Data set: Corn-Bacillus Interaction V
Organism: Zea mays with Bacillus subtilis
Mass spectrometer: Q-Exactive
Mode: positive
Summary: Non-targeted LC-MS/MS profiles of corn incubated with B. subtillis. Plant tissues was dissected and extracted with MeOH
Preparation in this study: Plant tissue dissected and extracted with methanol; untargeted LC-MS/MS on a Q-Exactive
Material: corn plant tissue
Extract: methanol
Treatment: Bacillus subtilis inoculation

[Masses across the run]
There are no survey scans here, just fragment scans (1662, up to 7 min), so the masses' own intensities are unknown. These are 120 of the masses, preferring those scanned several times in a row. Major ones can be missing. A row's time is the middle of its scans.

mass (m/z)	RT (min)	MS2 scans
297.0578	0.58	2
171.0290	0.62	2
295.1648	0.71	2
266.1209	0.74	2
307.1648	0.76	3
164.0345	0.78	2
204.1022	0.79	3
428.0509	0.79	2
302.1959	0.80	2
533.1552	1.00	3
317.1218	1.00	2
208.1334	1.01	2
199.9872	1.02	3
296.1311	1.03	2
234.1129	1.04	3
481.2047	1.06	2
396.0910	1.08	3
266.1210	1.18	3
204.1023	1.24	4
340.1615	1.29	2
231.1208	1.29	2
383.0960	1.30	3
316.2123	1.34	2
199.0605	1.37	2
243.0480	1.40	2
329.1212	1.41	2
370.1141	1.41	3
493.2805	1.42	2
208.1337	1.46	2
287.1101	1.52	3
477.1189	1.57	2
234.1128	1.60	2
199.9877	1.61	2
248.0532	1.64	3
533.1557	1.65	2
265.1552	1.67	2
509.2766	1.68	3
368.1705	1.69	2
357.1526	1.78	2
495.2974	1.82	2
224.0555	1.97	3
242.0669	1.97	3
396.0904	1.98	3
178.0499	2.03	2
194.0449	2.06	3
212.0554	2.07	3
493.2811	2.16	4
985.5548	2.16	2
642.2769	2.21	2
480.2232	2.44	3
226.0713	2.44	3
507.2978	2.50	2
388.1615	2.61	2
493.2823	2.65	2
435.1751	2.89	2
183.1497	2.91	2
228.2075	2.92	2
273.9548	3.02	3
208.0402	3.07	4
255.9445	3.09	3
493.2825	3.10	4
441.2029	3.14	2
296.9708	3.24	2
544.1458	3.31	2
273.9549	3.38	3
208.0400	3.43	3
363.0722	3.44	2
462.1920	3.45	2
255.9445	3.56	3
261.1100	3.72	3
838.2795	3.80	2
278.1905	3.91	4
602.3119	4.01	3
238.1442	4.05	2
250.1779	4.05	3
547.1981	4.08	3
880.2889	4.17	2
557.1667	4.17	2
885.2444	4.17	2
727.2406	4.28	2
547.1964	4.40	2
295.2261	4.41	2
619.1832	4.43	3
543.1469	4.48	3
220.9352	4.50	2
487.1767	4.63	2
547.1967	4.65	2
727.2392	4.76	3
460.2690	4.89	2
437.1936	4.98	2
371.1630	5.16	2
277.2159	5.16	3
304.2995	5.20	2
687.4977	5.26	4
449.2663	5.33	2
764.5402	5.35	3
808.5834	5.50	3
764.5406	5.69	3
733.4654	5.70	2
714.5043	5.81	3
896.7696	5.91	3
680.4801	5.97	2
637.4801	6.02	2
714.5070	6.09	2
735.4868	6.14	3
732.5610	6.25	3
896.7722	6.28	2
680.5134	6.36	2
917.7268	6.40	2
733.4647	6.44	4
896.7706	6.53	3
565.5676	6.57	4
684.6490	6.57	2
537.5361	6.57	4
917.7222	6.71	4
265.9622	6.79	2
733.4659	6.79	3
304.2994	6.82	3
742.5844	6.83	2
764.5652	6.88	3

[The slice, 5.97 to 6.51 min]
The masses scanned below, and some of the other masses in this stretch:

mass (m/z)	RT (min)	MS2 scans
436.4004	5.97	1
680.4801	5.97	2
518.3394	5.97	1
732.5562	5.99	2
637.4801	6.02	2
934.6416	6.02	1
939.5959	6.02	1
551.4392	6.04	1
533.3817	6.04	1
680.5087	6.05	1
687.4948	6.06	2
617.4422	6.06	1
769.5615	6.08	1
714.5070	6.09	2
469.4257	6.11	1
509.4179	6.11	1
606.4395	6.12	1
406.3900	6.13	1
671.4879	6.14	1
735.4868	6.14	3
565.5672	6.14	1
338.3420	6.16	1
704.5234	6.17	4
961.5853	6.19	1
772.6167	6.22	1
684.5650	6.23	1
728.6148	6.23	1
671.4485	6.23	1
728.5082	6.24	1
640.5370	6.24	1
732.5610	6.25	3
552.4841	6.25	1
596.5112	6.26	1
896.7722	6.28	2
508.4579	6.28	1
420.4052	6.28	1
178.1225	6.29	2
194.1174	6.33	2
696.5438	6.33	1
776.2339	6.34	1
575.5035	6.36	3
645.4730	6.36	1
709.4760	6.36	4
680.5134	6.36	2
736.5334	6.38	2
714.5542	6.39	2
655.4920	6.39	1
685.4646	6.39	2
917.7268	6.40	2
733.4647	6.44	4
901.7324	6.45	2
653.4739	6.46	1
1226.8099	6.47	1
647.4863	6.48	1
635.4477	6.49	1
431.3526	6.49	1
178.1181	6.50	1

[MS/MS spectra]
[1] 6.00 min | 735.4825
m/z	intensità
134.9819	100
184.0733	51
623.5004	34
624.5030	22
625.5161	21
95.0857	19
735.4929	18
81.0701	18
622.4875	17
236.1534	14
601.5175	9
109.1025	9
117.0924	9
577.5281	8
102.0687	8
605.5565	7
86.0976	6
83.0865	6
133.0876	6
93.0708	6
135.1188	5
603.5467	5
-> Low-mass fragments fit 95.0857 C7H11+, 93.0708 C7H9+, 83.0865 C6H11+, 81.0701 C6H9+. No confident formula. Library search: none.

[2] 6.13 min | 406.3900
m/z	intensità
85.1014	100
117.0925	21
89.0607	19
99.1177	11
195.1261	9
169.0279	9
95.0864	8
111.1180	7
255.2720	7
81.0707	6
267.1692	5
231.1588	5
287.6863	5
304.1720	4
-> C23H52NO4+; most likely C23H48O4 as [M+NH4]+. No structure assigned. Confidence 0.89.
Assigned peaks:
  81.0707 C6H9+
  85.1014 C6H13+
  95.0864 C7H11+
  99.1177 C7H15+
Ranked candidates for C23H48O4 [M+NH4]+:
  CCCCCCCCCCCCCCOCC(C)OCC(C)OCC(C)O (22%)
  2-[2-(2-tetradecoxypropoxy)propoxy]propan-1-ol, CCCCCCCCCCCCCCOC(C)COC(C)COC(C)CO (3%)
  other (75%)

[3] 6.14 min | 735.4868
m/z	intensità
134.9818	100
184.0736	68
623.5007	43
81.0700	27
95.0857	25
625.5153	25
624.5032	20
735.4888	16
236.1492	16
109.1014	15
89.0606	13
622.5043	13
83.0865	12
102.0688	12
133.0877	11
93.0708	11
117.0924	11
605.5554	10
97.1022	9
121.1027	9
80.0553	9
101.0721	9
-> Low-mass fragments fit 109.1014 C8H13+, 97.1022 C7H13+, 95.0857 C7H11+, 93.0708 C7H9+, 89.0606 C4H9O2+, 83.0865 C6H11+, 81.0700 C6H9+. No confident formula. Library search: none.

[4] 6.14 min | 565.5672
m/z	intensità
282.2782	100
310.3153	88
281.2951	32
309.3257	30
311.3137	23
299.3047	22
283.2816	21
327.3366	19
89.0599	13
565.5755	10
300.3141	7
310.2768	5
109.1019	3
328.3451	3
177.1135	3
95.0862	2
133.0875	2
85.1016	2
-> Likely N-[2-(hexadecanoylamino)ethyl]octadecanamide, CCCCCCCCCCCCCCCCCC(=O)NCCNC(=O)CCCCCCCCCCCCCCC or a close isomer (C36H72N2O2, [M+H]+). Confidence 0.73.
Assigned peaks:
  281.2951 C18H37N2+
  282.2782 C18H36NO+
  299.3047 C18H39N2O+
  309.3257 C20H41N2+
  327.3366 C20H43N2O+

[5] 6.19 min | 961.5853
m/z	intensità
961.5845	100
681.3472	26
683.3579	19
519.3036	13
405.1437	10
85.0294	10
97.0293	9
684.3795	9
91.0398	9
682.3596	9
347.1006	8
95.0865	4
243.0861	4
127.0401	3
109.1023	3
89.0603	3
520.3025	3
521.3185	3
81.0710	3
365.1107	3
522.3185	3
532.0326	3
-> Low-mass fragments fit 97.0293 C5H5O2+, 95.0865 C7H11+, 91.0398 C3H7O3+, 89.0603 C4H9O2+, 85.0294 C4H5O2+. No confident formula. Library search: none.

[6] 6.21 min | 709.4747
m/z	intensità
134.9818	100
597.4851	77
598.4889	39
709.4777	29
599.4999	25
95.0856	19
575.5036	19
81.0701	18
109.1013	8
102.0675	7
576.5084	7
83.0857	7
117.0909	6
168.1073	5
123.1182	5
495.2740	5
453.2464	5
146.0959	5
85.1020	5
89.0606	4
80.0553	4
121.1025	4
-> C38H71NaO8P+; most likely C38H71O8P as [M+Na]+. No structure assigned. Confidence 0.99. Likely class: Glycerophospholipids.
Assigned peaks:
  81.0701 C6H9+
  83.0857 C6H11+
  85.1020 C6H13+
  95.0856 C7H11+
  109.1013 C8H13+
  117.0909 C6H13O2+
  134.9818 CH5NaO4P+
  599.4999 C37H68NaO4+
  709.4777 C38H71NaO8P+ precursor
Ranked candidates for C38H71O8P [M+Na]+:
  CCCCCC=CCC=CCCCCCCCC(=O)OC(COC(=O)CCCCCCCCCCCCCCC)COP(=O)(O)OC (21%)
  CCCC=CCC=CCCCCCCCC(=O)OC(COC(=O)CCCCCCCCCCCCCCCCC)COP(=O)(O)OC (4%)
  CCCCCC=CCC=CCCCCCCCCCC(=O)OC(COC(=O)CCCCCCCCCCCCC)COP(=O)(O)OC (3%)
  CCCCCCC=CCC=CCCCCCCCC(=O)OC(COC(=O)CCCCCCCCCCCCCC)COP(=O)(O)OC (3%)
  other (69%)

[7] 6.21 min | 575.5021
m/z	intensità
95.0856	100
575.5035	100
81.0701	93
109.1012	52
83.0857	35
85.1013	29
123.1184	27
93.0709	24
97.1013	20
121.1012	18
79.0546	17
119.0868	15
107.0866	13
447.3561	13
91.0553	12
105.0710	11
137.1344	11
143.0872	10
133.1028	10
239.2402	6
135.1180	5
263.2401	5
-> Low-mass fragments fit 121.1012 C9H13+, 109.1012 C8H13+, 107.0866 C8H11+, 97.1013 C7H13+, 95.0856 C7H11+, 93.0709 C7H9+, 91.0553 C7H7+, 85.1013 C6H13+, 83.0857 C6H11+, 81.0701 C6H9+, 79.0546 C6H7+. No confident formula. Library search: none.

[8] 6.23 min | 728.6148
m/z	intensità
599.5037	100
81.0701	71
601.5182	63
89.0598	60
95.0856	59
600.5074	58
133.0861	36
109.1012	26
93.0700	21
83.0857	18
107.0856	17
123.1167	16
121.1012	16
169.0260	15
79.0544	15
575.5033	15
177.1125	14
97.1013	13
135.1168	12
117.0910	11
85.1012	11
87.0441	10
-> Low-mass fragments fit 135.1168 C10H15+, 123.1167 C9H15+, 121.1012 C9H13+, 109.1012 C8H13+, 107.0856 C8H11+, 97.1013 C7H13+, 95.0856 C7H11+, 93.0700 C7H9+, 89.0598 C4H9O2+, 87.0441 C4H7O2+, 85.1012 C6H13+, 83.0857 C6H11+, 81.0701 C6H9+, 79.0544 C6H7+. Possible markers: 89.0598 (polyethylene glycol unit). No confident formula. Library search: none.

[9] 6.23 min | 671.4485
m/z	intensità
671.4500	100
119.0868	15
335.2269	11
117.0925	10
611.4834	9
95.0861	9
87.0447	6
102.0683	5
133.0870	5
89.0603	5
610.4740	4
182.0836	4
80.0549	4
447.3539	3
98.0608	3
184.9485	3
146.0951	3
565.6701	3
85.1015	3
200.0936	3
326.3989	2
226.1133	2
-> Low-mass fragments fit 98.0608 C5H8NO+, 95.0861 C7H11+, 89.0603 C4H9O2+, 87.0447 C4H7O2+, 85.1015 C6H13+. Possible markers: 89.0603 (polyethylene glycol unit). No confident formula. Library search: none.

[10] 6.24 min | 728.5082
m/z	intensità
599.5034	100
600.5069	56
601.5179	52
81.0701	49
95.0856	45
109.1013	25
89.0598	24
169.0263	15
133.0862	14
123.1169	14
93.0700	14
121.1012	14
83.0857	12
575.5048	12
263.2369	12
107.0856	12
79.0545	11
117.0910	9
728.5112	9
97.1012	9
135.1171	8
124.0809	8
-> Low-mass fragments fit 135.1171 C10H15+, 133.0862 C6H13O3+, 123.1169 C9H15+, 121.1012 C9H13+, 109.1013 C8H13+, 107.0856 C8H11+, 97.1012 C7H13+, 95.0856 C7H11+, 93.0700 C7H9+, 89.0598 C4H9O2+, 83.0857 C6H11+, 81.0701 C6H9+, 79.0545 C6H7+. Possible markers: 89.0598 (polyethylene glycol unit). No confident formula. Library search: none.

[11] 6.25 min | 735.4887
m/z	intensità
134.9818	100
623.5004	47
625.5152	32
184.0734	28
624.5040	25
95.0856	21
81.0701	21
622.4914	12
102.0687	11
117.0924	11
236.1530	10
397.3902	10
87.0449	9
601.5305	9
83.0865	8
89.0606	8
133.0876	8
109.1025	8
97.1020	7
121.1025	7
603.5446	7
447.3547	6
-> Low-mass fragments fit 97.1020 C7H13+, 95.0856 C7H11+, 89.0606 C4H9O2+, 87.0449 C4H7O2+, 83.0865 C6H11+, 81.0701 C6H9+. No confident formula. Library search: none.

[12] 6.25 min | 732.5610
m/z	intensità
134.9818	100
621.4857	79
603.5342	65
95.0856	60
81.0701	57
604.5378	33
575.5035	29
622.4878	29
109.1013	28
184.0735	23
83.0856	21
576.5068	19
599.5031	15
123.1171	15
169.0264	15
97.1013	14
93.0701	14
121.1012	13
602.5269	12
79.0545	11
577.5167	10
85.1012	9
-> Best ion formula, uncertain: C40H79NO8P+. Confidence 0.76.
Assigned peaks:
  79.0545 C6H7+
  81.0701 C6H9+
  83.0856 C6H11+
  85.1012 C6H13+
  93.0701 C7H9+
  95.0856 C7H11+
  97.1013 C7H13+
  109.1013 C8H13+
  121.1012 C9H13+
  123.1171 C9H15+
  169.0264 C4H10O5P+
  184.0735 C5H15NO4P+
  575.5035 C37H67O4+
  577.5167 C37H69O4+
  599.5031 C39H67O4+
  602.5269 C35H73NO4P+
  603.5342 C39H71O4+
  621.4857 C34H70O7P+

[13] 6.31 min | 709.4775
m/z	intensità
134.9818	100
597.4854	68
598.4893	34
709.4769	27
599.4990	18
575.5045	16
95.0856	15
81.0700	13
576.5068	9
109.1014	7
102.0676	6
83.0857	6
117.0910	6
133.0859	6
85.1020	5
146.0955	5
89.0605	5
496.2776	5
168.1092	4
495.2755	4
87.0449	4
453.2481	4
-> C38H71NaO8P+; most likely C38H71O8P as [M+Na]+. No structure assigned. Confidence 0.98. Likely class: Glycerophospholipids.
Assigned peaks:
  81.0700 C6H9+
  83.0857 C6H11+
  85.1020 C6H13+
  87.0449 C4H7O2+
  95.0856 C7H11+
  109.1014 C8H13+
  117.0910 C6H13O2+
  134.9818 CH5NaO4P+
  599.4990 C37H68NaO4+
  709.4769 C38H71NaO8P+ precursor
Ranked candidates for C38H71O8P [M+Na]+:
  CCCCCC=CCC=CCCCCCCCC(=O)OC(COC(=O)CCCCCCCCCCCCCCC)COP(=O)(O)OC (21%)
  CCCC=CCC=CCCCCCCCC(=O)OC(COC(=O)CCCCCCCCCCCCCCCCC)COP(=O)(O)OC (4%)
  CCCCCC=CCC=CCCCCCCCCCC(=O)OC(COC(=O)CCCCCCCCCCCCC)COP(=O)(O)OC (3%)
  CCCCCCC=CCC=CCCCCCCCC(=O)OC(COC(=O)CCCCCCCCCCCCCC)COP(=O)(O)OC (3%)
  other (69%)

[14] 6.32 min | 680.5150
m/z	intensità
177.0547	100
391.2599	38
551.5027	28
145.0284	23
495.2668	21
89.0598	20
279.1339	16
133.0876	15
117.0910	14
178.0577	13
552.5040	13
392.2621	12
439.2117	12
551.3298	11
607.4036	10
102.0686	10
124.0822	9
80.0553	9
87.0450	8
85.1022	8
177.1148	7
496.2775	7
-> Best ion formula, uncertain: C39H70NO8+. Confidence 0.67.
Assigned peaks:
  85.1022 C6H13+
  87.0450 C4H7O2+
  117.0910 C6H13O2+
  145.0284 C9H5O2+
  177.0547 C10H9O3+
  551.5027 C35H67O4+
Ranked candidates for C39H66O8 [M+NH4]+:
  COc1cc(C=CC(=O)OCCCCCCCCCCCCCCCCCCCCCCCCCC(=O)OCC(O)CO)ccc1O (38%)
  COc1cc(C=CC(=O)OCC(O)COC(=O)CCCCCCCCCCCCCCCCCCCCCCCCCO)ccc1O (in silico) (4%)
  other (58%)

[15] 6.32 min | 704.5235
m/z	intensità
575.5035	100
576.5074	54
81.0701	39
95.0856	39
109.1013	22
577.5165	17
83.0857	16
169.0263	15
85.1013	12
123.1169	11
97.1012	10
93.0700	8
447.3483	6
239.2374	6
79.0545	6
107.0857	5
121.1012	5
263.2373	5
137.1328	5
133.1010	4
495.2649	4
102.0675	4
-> [M+NH4]+ of C38H71O8P; a weak lead is CCCCC=CCC=CCCCCCCCC(=O)OC(COC(=O)CCCCCCCCCCCCCCCC)COP(=O)(O)OC or something close to it. Confidence 0.52. Likely class: Glycerophospholipids.
Assigned peaks:
  79.0545 C6H7+
  81.0701 C6H9+
  83.0857 C6H11+
  85.1013 C6H13+
  93.0700 C7H9+
  95.0856 C7H11+
  97.1012 C7H13+
  107.0857 C8H11+
  109.1013 C8H13+
  121.1012 C9H13+
  123.1169 C9H15+
  133.1010 C10H13+
  137.1328 C10H17+
  169.0263 C4H10O5P+
  239.2374 C16H31O+
  263.2373 C18H31O+
  575.5035 C37H67O4+
  577.5165 C37H69O4+

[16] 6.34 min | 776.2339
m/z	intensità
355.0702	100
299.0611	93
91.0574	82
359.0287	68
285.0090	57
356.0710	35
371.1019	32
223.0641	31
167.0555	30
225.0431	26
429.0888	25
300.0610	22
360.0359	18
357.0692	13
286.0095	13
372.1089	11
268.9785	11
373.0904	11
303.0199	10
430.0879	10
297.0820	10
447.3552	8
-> Reads as siloxane background ion. Confidence 0.95.

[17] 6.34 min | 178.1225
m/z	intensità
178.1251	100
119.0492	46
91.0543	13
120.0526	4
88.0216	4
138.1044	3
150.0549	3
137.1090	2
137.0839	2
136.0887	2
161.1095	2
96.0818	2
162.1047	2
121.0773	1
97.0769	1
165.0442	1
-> Losses from the precursor: C3H9N to 119.0492. Ranked ion formulas (unconfirmed): C11H16NO+, score 0.72. Top candidate: [M+H]+ of C11H15NO. Under C11H16NO+: assigned ions: 119.0492 C8H7O+, 91.0543 C7H7+. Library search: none.

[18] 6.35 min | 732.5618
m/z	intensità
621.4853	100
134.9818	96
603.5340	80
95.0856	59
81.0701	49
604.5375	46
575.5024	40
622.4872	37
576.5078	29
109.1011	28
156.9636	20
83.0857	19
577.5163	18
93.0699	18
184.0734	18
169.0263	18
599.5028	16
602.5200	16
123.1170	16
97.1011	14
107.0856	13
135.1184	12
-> Low-mass fragments fit 123.1170 C9H15+, 109.1011 C8H13+, 107.0856 C8H11+, 97.1011 C7H13+, 95.0856 C7H11+, 93.0699 C7H9+, 83.0857 C6H11+, 81.0701 C6H9+. No confident formula. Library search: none.

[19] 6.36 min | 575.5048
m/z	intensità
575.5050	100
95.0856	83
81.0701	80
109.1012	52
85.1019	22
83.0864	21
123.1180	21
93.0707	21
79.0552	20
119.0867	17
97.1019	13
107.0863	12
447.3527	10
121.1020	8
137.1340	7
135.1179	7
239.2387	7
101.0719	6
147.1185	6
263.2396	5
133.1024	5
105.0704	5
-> Low-mass fragments fit 135.1179 C10H15+, 121.1020 C9H13+, 109.1012 C8H13+, 107.0863 C8H11+, 105.0704 C8H9+, 101.0719 C4H9N2O+, 97.1019 C7H13+, 95.0856 C7H11+, 93.0707 C7H9+, 85.1019 C6H13+, 83.0864 C6H11+, 81.0701 C6H9+, 79.0552 C6H7+. No confident formula. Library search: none.

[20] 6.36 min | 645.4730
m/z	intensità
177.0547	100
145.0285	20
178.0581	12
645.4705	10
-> Best ion formula, uncertain: C39H65O7+. Confidence 0.87.
Assigned peaks:
  145.0285 C9H5O2+
  177.0547 C10H9O3+
  645.4705 C39H65O7+ precursor

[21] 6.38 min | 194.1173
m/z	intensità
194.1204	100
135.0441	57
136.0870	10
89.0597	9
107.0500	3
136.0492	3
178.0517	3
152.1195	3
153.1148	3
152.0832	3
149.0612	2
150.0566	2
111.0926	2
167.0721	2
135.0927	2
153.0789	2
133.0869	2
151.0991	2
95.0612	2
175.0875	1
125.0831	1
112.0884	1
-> Losses from the precursor: C3H9N to 135.0441. Low-mass fragments fit 107.0500 C7H7O+, 89.0597 C4H9O2+. Possible markers: 89.0597 (polyethylene glycol unit). Ranked ion formulas (unconfirmed): C11H16NO2+, score 0.32. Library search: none.

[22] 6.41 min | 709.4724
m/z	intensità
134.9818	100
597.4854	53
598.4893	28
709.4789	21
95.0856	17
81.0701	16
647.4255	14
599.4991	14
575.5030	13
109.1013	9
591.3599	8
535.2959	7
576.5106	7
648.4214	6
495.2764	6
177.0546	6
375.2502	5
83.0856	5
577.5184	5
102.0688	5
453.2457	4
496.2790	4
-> Low-mass fragments fit 109.1013 C8H13+, 95.0856 C7H11+, 83.0856 C6H11+, 81.0701 C6H9+. No confident formula. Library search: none.

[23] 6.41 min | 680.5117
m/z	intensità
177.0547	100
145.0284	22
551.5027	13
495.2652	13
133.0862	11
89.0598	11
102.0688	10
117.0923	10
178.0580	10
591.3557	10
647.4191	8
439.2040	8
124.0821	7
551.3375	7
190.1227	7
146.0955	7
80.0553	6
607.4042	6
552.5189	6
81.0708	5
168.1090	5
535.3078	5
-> Best ion formula, uncertain: C39H70NO8+. This scan alone may not settle the call. Confidence 0.77.
Assigned peaks:
  81.0708 C6H9+
  145.0284 C9H5O2+
  177.0547 C10H9O3+
  190.1227 C12H16NO+
  551.5027 C35H67O4+

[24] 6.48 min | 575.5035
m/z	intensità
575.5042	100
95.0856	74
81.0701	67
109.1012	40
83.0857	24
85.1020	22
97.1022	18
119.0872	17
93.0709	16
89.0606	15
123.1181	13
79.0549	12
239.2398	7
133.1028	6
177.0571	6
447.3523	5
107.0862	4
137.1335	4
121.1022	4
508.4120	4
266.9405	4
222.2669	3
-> Best ion formula, uncertain: C37H67O4+. This spectrum alone may not be enough to confirm it. Confidence 0.71.
Assigned peaks:
  79.0549 C6H7+
  81.0701 C6H9+
  83.0857 C6H11+
  85.1020 C6H13+
  93.0709 C7H9+
  95.0856 C7H11+
  97.1022 C7H13+
  107.0862 C8H11+
  109.1012 C8H13+
  121.1022 C9H13+
  137.1335 C10H17+
  575.5042 C37H67O4+ precursor

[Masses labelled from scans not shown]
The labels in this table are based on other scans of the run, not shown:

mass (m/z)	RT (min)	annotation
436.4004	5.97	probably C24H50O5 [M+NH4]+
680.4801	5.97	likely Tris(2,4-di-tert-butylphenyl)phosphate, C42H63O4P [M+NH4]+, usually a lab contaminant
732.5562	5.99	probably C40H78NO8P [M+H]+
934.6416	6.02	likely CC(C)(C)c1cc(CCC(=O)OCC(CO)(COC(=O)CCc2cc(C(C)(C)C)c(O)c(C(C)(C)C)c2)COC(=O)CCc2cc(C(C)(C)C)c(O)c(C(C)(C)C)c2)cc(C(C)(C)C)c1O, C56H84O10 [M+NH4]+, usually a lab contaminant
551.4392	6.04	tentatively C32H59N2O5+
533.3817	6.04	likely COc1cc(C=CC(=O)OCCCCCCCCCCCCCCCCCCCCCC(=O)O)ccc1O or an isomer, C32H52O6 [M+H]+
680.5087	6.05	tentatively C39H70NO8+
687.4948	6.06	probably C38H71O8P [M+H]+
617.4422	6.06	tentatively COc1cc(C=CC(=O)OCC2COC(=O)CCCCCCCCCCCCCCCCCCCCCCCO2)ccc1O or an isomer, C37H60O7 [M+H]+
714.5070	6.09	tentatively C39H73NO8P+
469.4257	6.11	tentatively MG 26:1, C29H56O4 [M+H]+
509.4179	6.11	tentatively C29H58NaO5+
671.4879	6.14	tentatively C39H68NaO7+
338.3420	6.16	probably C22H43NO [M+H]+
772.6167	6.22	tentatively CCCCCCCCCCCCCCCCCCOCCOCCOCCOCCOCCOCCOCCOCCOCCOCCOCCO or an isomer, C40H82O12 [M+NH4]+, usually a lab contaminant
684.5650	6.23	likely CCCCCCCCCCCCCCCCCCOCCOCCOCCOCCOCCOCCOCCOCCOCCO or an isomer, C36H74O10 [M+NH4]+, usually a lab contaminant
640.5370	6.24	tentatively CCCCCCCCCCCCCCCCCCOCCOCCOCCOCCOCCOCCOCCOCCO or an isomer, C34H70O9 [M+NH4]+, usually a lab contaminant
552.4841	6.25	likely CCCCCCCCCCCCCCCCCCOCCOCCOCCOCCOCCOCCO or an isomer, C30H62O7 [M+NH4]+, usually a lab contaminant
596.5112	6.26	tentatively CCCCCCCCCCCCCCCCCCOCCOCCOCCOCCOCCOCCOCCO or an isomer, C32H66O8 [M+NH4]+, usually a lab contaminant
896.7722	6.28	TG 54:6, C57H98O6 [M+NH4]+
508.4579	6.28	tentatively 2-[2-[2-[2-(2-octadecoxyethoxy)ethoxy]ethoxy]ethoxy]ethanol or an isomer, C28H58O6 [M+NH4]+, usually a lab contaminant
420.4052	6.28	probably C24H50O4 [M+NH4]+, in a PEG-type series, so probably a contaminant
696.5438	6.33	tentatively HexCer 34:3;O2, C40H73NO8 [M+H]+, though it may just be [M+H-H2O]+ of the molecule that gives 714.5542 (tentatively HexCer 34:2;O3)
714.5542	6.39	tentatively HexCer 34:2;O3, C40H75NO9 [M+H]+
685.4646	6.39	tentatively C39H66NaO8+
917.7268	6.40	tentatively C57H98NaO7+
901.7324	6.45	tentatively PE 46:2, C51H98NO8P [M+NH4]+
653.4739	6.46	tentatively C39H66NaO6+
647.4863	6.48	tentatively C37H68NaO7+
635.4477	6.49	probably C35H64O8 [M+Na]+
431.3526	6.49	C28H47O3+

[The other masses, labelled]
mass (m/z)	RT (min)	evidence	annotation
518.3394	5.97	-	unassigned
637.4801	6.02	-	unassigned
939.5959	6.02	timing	probably [M+Na]+ of the molecule that gives 934.6416 (C56H84O10), usually a lab contaminant
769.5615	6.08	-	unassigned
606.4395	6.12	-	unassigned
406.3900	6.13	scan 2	probably C23H48O4 [M+NH4]+
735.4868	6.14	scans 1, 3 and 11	unassigned
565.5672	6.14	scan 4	likely N-[2-(hexadecanoylamino)ethyl]octadecanamide or an isomer, C36H72N2O2 [M+H]+, usually a lab contaminant
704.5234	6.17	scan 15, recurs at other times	tentatively CCCCC=CCC=CCCCCCCCC(=O)OC(COC(=O)CCCCCCCCCCCCCCCC)COP(=O)(O)OC or an isomer, C38H71O8P [M+NH4]+ (perhaps background, or a peak's tail)
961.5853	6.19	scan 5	unassigned
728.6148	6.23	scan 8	unassigned
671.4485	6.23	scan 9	unassigned
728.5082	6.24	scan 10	unassigned
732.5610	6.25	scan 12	tentatively C40H79NO8P+
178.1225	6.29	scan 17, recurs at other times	unassigned (perhaps background, or a peak's tail)
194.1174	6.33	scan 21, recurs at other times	unassigned (perhaps background, or a peak's tail)
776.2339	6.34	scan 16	probably a siloxane background ion
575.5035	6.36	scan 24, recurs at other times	tentatively C37H67O4+ (perhaps background, or a peak's tail)
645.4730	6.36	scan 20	tentatively C39H65O7+
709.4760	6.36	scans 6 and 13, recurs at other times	probably C38H71O8P [M+Na]+ (perhaps background, or a peak's tail)
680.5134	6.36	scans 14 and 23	tentatively C39H70NO8+
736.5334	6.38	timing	probably [M+Na]+ of the molecule that gives 714.5542 (tentatively HexCer 34:2;O3)
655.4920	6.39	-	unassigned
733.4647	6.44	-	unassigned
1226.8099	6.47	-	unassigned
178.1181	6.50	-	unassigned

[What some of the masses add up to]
- At 6.02 min, 2 masses probably come from one molecule, likely CC(C)(C)c1cc(CCC(=O)OCC(CO)(COC(=O)CCc2cc(C(C)(C)C)c(O)c(C(C)(C)C)c2)COC(=O)CCc2cc(C(C)(C)C)c(O)c(C(C)(C)C)c2)cc(C(C)(C)C)c1O (C56H84O10), usually a lab contaminant: 934.6416 [M+NH4]+ and 939.5959 [M+Na]+.
- At 6.39 min, 2 masses probably come from one molecule, tentatively HexCer 34:2;O3 (C40H75NO9): 714.5542 [M+H]+ and 736.5334 [M+Na]+.